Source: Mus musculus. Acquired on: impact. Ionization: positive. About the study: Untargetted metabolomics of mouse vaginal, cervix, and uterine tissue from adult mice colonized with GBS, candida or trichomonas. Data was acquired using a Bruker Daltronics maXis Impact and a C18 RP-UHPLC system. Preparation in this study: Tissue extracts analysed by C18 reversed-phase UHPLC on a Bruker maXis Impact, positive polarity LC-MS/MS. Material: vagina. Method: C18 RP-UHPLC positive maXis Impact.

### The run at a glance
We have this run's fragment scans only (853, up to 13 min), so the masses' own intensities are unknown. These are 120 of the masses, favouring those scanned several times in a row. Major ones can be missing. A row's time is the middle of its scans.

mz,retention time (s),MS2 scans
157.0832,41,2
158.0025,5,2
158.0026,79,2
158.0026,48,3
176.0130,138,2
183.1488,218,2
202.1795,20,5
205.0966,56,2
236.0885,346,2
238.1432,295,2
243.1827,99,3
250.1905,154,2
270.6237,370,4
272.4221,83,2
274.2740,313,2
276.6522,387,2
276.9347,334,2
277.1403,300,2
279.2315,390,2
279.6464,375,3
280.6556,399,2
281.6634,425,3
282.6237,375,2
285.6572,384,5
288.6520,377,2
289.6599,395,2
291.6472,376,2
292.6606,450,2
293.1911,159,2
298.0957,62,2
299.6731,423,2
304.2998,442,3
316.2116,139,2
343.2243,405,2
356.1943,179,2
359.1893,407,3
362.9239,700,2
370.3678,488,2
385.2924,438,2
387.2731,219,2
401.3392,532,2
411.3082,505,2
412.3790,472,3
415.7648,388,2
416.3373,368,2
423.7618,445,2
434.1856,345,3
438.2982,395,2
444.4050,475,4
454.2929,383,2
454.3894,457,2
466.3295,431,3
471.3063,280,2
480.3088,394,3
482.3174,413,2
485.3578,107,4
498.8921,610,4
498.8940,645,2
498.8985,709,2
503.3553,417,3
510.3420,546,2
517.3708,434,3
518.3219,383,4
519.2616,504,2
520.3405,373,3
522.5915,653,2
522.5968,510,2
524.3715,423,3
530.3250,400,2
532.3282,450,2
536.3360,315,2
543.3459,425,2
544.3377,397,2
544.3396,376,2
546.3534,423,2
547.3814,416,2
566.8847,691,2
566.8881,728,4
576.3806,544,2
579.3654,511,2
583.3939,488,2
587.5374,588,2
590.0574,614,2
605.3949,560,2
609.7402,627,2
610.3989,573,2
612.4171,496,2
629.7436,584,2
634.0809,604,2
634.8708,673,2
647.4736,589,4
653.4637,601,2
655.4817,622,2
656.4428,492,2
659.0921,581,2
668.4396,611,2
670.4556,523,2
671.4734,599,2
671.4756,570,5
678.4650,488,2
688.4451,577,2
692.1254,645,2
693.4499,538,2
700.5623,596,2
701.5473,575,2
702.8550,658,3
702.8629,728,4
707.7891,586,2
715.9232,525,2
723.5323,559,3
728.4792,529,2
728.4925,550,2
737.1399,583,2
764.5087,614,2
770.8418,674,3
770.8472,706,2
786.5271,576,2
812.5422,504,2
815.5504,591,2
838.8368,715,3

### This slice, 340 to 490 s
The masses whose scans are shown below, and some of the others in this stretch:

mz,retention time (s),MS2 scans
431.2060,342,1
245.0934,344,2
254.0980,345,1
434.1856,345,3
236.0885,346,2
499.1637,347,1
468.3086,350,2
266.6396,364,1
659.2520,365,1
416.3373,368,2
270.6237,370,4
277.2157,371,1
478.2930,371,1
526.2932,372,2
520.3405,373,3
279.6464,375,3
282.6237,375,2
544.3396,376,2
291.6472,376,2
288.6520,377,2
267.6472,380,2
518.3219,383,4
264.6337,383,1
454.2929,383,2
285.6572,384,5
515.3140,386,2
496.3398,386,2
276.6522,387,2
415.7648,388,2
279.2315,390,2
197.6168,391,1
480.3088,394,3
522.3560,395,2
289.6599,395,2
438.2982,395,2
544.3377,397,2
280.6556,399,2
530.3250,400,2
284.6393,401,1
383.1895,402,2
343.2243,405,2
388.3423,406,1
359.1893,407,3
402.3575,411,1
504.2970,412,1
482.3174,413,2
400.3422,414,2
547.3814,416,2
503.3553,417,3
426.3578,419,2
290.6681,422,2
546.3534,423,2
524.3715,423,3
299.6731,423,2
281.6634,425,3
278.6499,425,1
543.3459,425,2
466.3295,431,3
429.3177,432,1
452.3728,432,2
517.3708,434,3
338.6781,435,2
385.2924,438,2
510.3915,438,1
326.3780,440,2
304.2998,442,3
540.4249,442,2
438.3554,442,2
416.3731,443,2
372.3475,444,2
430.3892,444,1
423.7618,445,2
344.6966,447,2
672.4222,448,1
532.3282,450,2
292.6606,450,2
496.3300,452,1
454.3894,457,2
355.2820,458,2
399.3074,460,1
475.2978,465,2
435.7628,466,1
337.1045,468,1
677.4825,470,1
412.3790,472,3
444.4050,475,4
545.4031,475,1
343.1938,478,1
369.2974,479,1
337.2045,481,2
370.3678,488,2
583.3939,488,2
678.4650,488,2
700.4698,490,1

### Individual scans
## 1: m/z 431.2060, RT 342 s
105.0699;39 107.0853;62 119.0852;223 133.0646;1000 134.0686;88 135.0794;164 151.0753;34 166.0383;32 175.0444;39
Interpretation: Ion formula probably C24H31O7+. (p = 0.58).
Peak formulas, by exact mass:
  135.0794 C9H11O+
  133.0646 C9H9O+
  119.0852 C9H11+
  107.0853 C8H11+

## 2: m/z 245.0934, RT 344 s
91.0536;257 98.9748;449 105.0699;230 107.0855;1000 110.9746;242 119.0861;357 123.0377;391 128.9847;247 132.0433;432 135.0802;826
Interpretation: By mass alone: 135.0802 C9H11O+, 107.0855 C8H11+, 105.0699 C8H9+, 91.0536 C7H7+. Formula: undetermined. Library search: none.

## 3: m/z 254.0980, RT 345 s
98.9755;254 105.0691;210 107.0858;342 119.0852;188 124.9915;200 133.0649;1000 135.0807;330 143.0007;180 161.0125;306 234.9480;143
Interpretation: By mass alone: 135.0807 C9H11O+, 107.0858 C8H11+. Ranked ion formulas (unconfirmed): C16H13FNO+, score 0.15. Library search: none.

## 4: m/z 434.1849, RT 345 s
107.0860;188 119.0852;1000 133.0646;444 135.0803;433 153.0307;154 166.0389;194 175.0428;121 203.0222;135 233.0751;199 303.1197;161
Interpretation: By mass alone: 135.0803 C9H11O+, 119.0852 C9H11+. Formula: undetermined. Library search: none.

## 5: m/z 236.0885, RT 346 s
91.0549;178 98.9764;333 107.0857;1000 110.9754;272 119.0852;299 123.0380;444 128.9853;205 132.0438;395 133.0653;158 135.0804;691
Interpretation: By mass alone: 135.0804 C9H11O+, 107.0857 C8H11+. Formula: undetermined. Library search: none.

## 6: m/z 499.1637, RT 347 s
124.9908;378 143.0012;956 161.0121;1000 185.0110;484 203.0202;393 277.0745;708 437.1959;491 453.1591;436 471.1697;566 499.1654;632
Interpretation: Likely metal adduct ion. This scan alone may not settle the call. (p = 0.76)

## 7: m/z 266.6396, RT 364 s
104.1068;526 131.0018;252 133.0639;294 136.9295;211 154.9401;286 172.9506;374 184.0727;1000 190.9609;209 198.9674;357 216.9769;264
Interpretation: Likely inorganic or metal-containing ion. This scan alone may not settle the call. (p = 0.75)

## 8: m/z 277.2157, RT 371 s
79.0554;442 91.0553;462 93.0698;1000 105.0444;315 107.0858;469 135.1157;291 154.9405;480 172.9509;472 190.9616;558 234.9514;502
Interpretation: The ion is C18H29O2+. Some main peaks are unassigned, so the spectrum may be mixed.

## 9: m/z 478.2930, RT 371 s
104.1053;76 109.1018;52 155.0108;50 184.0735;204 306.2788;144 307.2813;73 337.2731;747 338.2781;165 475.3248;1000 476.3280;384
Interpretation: The ion is C23H45NO7P+. Some main peaks are unassigned, so the spectrum may be mixed.

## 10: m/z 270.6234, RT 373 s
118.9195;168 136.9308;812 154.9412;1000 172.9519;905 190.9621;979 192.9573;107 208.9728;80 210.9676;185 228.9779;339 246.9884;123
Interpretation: Likely inorganic or metal-containing ion. (p = 0.80)

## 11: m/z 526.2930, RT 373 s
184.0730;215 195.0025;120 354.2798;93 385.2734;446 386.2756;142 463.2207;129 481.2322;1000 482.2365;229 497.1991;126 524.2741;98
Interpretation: The ion is C27H45NO7P+. This scan alone may not settle the call.

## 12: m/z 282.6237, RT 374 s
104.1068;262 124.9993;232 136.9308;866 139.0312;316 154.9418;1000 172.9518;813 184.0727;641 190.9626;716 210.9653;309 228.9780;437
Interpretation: Likely inorganic or metal-containing ion. (p = 0.80)

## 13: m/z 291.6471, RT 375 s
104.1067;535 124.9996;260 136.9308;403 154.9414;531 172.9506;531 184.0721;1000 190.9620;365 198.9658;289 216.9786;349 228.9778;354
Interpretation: Formula: undetermined. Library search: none.

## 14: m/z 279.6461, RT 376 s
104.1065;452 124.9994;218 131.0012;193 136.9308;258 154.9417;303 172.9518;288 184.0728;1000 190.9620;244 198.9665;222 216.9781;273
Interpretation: Formula: undetermined. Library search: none.

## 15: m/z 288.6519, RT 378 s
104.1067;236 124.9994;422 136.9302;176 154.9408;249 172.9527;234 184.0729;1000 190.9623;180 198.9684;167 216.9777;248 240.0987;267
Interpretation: Formula: undetermined. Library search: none.

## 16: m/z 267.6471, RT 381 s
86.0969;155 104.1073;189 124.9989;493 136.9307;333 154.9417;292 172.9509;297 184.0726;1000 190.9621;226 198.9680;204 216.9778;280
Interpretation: Likely inorganic or metal-containing ion. This scan alone may not settle the call. (p = 0.78)

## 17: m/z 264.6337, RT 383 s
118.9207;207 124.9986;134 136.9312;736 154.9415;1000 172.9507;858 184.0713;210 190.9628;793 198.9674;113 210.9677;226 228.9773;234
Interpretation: Likely inorganic or metal-containing ion. (p = 0.80)

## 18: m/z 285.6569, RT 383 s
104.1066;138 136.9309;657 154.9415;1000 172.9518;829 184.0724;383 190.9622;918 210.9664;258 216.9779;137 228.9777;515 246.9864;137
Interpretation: Likely inorganic or metal-containing ion. (p = 0.80)

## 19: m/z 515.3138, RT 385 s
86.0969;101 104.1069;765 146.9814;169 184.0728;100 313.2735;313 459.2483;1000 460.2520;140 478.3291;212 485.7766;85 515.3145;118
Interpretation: By mass alone: 104.1069 C5H14NO+, 86.0969 C5H12N+. Formula: undetermined. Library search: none.

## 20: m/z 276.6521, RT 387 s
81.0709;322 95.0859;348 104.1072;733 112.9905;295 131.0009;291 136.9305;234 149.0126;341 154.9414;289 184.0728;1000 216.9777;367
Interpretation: Likely inorganic or metal-containing ion. This scan alone may not settle the call. (p = 0.78)

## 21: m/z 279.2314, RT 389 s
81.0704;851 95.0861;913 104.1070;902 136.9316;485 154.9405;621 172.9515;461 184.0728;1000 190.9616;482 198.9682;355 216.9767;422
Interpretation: Formula: undetermined. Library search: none.

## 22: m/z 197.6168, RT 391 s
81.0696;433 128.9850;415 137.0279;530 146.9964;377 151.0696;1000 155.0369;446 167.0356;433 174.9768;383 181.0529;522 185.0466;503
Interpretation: Formula: undetermined. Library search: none.

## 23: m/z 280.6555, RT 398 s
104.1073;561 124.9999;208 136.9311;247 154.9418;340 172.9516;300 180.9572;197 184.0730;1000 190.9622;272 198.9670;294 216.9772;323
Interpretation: Likely inorganic or metal-containing ion. This scan alone may not settle the call. (p = 0.78)

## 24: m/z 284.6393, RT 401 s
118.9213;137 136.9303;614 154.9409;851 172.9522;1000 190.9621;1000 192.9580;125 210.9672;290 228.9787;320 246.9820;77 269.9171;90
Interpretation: Likely inorganic or metal-containing ion. (p = 0.80)

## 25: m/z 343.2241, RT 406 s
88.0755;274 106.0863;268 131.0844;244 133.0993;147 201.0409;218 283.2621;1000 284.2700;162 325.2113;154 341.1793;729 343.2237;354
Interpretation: Ion formula probably C20H32NaO3+. Some main peaks are unassigned, so the spectrum may be mixed.

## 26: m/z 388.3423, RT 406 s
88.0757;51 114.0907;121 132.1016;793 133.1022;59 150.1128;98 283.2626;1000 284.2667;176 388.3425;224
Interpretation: Tentatively 2-[bis(2-hydroxyethyl)amino]ethyl hexadecanoate, CCCCCCCCCCCCCCCC(=O)OCCN(CCO)CCO or a related isomer (C22H45NO4, [M+H]+). (p = 0.50). Class: Fatty Acyls.
Chance of each structure for C22H45NO4 [M+H]+:
  2-[bis(2-hydroxyethyl)amino]ethyl hexadecanoate, CCCCCCCCCCCCCCCC(=O)OCCN(CCO)CCO (43%)
  something else (57%)
Peak formulas, by exact mass:
  388.3425 C22H46NO4+ precursor
  283.2626 C18H35O2+
  150.1128 C6H16NO3+
  132.1016 C6H14NO2+
  114.0907 C6H12NO+
  88.0757 C4H10NO+

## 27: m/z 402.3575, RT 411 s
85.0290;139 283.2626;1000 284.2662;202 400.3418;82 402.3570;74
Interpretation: Tentatively 2-hexadecanoyloxyethyl-bis(2-hydroxyethyl)-methylazanium, CCCCCCCCCCCCCCCC(=O)OCC[N+](C)(CCO)CCO or a related isomer (C23H48NO4, [M]+). (p = 0.69).
Peak formulas, by exact mass:
  402.3570 C23H48NO4+ precursor
  283.2626 C18H35O2+
  85.0290 C4H5O2+

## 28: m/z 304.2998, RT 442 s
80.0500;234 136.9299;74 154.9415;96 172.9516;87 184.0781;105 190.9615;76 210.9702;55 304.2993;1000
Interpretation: The ion is C21H38N+.

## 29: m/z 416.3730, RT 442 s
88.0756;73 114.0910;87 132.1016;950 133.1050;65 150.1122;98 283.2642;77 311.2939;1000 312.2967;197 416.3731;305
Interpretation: Tentatively CCCCCCCCCCCCCCCCCC(=O)OCCN(CCO)CCO or a related isomer (C24H49NO4, [M+H]+). (p = 0.63). Class: Fatty Acyls.
Peak formulas, by exact mass:
  416.3731 C24H50NO4+ precursor
  311.2939 C20H39O2+
  150.1122 C6H16NO3+
  132.1016 C6H14NO2+
  114.0910 C6H12NO+
  88.0756 C4H10NO+

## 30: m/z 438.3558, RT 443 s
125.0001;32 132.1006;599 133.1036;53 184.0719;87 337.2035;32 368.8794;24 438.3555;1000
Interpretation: Appears at about the same time as scan 29, and together they fit one molecule, C24H49NO4, as [M+H]+ there and [M+Na]+ here. So this ion is probably C24H49NNaO4+.

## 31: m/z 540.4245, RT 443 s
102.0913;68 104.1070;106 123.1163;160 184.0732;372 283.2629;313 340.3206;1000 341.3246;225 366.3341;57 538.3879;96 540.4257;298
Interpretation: By mass alone: 123.1163 C9H15+, 104.1070 C5H14NO+, 102.0913 C5H12NO+. Formula: undetermined. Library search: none.

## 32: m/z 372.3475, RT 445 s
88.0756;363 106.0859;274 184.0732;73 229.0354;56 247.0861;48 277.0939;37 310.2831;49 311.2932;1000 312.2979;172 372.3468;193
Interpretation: C22H46NO3+; most likely C22H45NO3 as [M+H]+. No structure assigned. This scan alone may not settle the call. (p = 0.74).
Chance of each structure for C22H45NO3 [M+H]+:
  N,N-bis(2-hydroxyethyl)octadecanamide, CCCCCCCCCCCCCCCCCC(=O)N(CCO)CCO (19%)
  2-(2-aminoethoxy)ethyl octadecanoate, CCCCCCCCCCCCCCCCCC(=O)OCCOCCN (4%)
  something else (77%)
Peak formulas, by exact mass:
  372.3468 C22H46NO3+ precursor
  311.2932 C20H39O2+ (C2H7NO lost)
  106.0859 C4H12NO2+
  88.0756 C4H10NO+

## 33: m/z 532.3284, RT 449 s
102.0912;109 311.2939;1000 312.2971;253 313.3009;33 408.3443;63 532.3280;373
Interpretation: By mass alone: 102.0912 C5H12NO+. Ranked ion formulas (unconfirmed): C25H51NNaO7S+, score 0.10. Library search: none.

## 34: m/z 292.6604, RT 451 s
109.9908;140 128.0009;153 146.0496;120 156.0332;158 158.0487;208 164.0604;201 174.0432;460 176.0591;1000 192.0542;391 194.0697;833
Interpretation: Formula: undetermined. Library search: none.

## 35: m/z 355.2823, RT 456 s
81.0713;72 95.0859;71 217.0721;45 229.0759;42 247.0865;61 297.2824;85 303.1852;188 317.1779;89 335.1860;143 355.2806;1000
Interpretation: By mass alone: 95.0859 C7H11+. Formula: undetermined. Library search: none.

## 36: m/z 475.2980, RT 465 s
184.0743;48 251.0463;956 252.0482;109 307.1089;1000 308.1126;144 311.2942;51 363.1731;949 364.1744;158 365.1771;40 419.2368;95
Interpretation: C28H44O4P+; most likely C28H43O4P as [M+H]+. No structure assigned. (p = 0.90). Class: Organic phosphoric acids and derivatives.
Peak formulas, by exact mass:
  307.1089 C16H20O4P+
  251.0463 C12H12O4P+

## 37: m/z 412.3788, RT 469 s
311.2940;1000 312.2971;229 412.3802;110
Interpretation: Ion formula probably C25H50NO3+. (p = 0.74).
Chance of each structure for C25H50NO3 [M]+:
  2-(4-methylmorpholin-4-ium-4-yl)ethyl octadecanoate, CCCCCCCCCCCCCCCCCC(=O)OCC[N+]1(C)CCOCC1 (24%)
  something else (76%)
Peak formulas, by exact mass:
  412.3802 C25H50NO3+ precursor
  311.2940 C20H39O2+

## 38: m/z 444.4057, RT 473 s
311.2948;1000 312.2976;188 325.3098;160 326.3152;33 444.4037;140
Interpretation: Ion formula probably C26H54NO4+. (p = 0.68).
Chance of each structure for C26H54NO4 [M]+:
  CCCCCCCCCCCCCCCCCC(=O)OCC[N+](C)(C)CCOCCO (in silico) (11%)
  something else (89%)
Peak formulas, by exact mass:
  444.4037 C26H54NO4+ precursor
  325.3098 C21H41O2+
  311.2948 C20H39O2+

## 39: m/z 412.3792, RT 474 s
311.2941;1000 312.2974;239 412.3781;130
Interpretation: Ion formula probably C25H50NO3+. (p = 0.74).
Chance of each structure for C25H50NO3 [M]+:
  2-(4-methylmorpholin-4-ium-4-yl)ethyl octadecanoate, CCCCCCCCCCCCCCCCCC(=O)OCC[N+]1(C)CCOCC1 (24%)
  something else (76%)
Peak formulas, by exact mass:
  412.3781 C25H50NO3+ precursor
  311.2941 C20H39O2+

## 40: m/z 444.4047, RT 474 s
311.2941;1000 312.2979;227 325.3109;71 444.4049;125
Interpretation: Ion formula probably C26H54NO4+. (p = 0.68).
Chance of each structure for C26H54NO4 [M]+:
  CCCCCCCCCCCCCCCCCC(=O)OCC[N+](C)(C)CCOCCO (in silico) (11%)
  something else (89%)
Peak formulas, by exact mass:
  444.4049 C26H54NO4+ precursor
  325.3109 C21H41O2+
  311.2941 C20H39O2+

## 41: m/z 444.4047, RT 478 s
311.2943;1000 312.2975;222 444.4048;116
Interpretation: Ion formula probably C26H54NO4+. (p = 0.68).
Chance of each structure for C26H54NO4 [M]+:
  CCCCCCCCCCCCCCCCCC(=O)OCC[N+](C)(C)CCOCCO (in silico) (11%)
  something else (89%)
Peak formulas, by exact mass:
  444.4048 C26H54NO4+ precursor
  311.2943 C20H39O2+

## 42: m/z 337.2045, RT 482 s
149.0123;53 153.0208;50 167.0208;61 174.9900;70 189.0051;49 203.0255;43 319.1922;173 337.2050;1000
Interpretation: Ion formula probably C19H30ClN2O+. This scan alone may not settle the call.

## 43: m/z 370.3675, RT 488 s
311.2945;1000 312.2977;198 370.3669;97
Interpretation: [M]+ of C23H48NO2; probably Choline stearate, CCCCCCCCCCCCCCCCCC(=O)OCC[N+](C)(C)C or a near isomer. (p = 0.80). Class: Organonitrogen compounds.
Peak formulas, by exact mass:
  370.3669 C23H48NO2+ precursor
  311.2945 C20H39O2+ (C3H9N lost)

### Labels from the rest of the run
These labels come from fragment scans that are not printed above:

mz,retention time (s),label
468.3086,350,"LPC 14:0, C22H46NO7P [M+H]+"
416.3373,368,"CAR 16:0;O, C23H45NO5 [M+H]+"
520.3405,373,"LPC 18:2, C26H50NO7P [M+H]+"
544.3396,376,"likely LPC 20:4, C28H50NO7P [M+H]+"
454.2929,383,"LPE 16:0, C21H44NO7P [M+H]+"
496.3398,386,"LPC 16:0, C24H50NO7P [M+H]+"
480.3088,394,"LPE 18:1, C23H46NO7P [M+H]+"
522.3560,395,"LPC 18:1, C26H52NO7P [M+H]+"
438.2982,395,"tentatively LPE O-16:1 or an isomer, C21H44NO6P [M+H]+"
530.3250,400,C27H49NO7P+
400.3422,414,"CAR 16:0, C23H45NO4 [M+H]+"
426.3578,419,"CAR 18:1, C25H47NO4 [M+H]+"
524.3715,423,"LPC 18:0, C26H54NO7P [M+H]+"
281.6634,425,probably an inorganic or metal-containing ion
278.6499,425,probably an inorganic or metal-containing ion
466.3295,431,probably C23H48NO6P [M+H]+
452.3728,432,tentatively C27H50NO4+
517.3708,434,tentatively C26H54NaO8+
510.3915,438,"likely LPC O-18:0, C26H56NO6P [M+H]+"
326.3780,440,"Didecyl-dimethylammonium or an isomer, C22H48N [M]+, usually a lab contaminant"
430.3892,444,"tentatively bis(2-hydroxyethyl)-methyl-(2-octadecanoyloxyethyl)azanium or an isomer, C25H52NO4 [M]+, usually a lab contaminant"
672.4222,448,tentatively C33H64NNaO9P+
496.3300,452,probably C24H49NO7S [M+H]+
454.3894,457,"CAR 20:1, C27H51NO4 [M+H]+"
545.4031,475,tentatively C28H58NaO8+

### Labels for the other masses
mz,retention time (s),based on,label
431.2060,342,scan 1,tentatively C24H31O7+
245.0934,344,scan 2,unknown
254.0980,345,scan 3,unknown
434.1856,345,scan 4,unknown
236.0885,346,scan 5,unknown
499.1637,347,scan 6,probably a metal adduct ion
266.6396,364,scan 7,probably an inorganic or metal-containing ion
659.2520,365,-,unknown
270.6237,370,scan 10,probably an inorganic or metal-containing ion
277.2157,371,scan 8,probably C18H29O2+ (the spectrum may be mixed)
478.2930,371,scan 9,probably C23H45NO7P+ (the spectrum may be mixed)
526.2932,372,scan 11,probably C27H45NO7P+
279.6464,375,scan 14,unknown
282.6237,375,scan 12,probably an inorganic or metal-containing ion
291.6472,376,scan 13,unknown
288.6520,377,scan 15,unknown
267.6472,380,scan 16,probably an inorganic or metal-containing ion
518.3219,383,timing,probably [M+Na]+ of the molecule that gives 496.3398 (LPC 16:0)
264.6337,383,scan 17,probably an inorganic or metal-containing ion
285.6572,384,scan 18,probably an inorganic or metal-containing ion
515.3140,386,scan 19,unknown
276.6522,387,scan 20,probably an inorganic or metal-containing ion
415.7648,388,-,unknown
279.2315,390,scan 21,unknown
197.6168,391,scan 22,unknown
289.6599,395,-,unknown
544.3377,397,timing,probably [M+Na]+ of the molecule that gives 522.3560 (LPC 18:1)
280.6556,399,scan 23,probably an inorganic or metal-containing ion
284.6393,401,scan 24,probably an inorganic or metal-containing ion
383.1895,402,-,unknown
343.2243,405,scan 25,tentatively C20H32NaO3+ (the spectrum may be mixed)
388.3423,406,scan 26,"tentatively 2-[bis(2-hydroxyethyl)amino]ethyl hexadecanoate or an isomer, C22H45NO4 [M+H]+, usually a lab contaminant"
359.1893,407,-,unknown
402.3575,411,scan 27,"tentatively 2-hexadecanoyloxyethyl-bis(2-hydroxyethyl)-methylazanium or an isomer, C23H48NO4 [M]+, usually a lab contaminant"
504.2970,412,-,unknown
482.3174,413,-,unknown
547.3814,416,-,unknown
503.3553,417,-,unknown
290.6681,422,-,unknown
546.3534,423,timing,probably [M+Na]+ of the molecule that gives 524.3715 (LPC 18:0)
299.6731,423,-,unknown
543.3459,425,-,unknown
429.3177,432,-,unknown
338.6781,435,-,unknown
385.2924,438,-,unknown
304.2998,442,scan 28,probably C21H38N+
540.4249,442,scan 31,unknown
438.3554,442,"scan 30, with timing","probably [M+Na]+ of the molecule that gives 416.3731 (tentatively CCCCCCCCCCCCCCCCCC(=O)OCCN(CCO)CCO or an isomer), usually a lab contaminant"
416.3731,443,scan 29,"tentatively CCCCCCCCCCCCCCCCCC(=O)OCCN(CCO)CCO or an isomer, C24H49NO4 [M+H]+, usually a lab contaminant"
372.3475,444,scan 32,probably C22H45NO3 [M+H]+
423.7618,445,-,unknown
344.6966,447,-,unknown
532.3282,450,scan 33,unknown
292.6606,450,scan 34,unknown
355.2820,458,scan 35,unknown
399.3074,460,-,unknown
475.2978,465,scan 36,probably C28H43O4P [M+H]+
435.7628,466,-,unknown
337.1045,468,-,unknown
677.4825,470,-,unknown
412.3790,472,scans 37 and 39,tentatively C25H50NO3+
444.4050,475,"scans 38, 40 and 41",tentatively C26H54NO4+
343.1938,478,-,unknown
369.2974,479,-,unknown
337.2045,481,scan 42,tentatively C19H30ClN2O+
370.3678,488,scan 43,"likely Choline stearate or an isomer, C23H48NO2 [M]+"
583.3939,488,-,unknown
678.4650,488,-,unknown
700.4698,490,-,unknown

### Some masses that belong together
- At 386 s, 2 masses probably come from one molecule, LPC 16:0 (C24H50NO7P): 496.3398 [M+H]+ and 518.3219 [M+Na]+.
- At 395 s, 2 masses probably come from one molecule, LPC 18:1 (C26H52NO7P): 522.3560 [M+H]+ and 544.3377 [M+Na]+.
- At 423 s, 2 masses probably come from one molecule, LPC 18:0 (C26H54NO7P): 524.3715 [M+H]+ and 546.3534 [M+Na]+.
- At 443 s, 2 masses probably come from one molecule, tentatively CCCCCCCCCCCCCCCCCC(=O)OCCN(CCO)CCO or an isomer (C24H49NO4), usually a lab contaminant: 416.3731 [M+H]+ and 438.3554 [M+Na]+.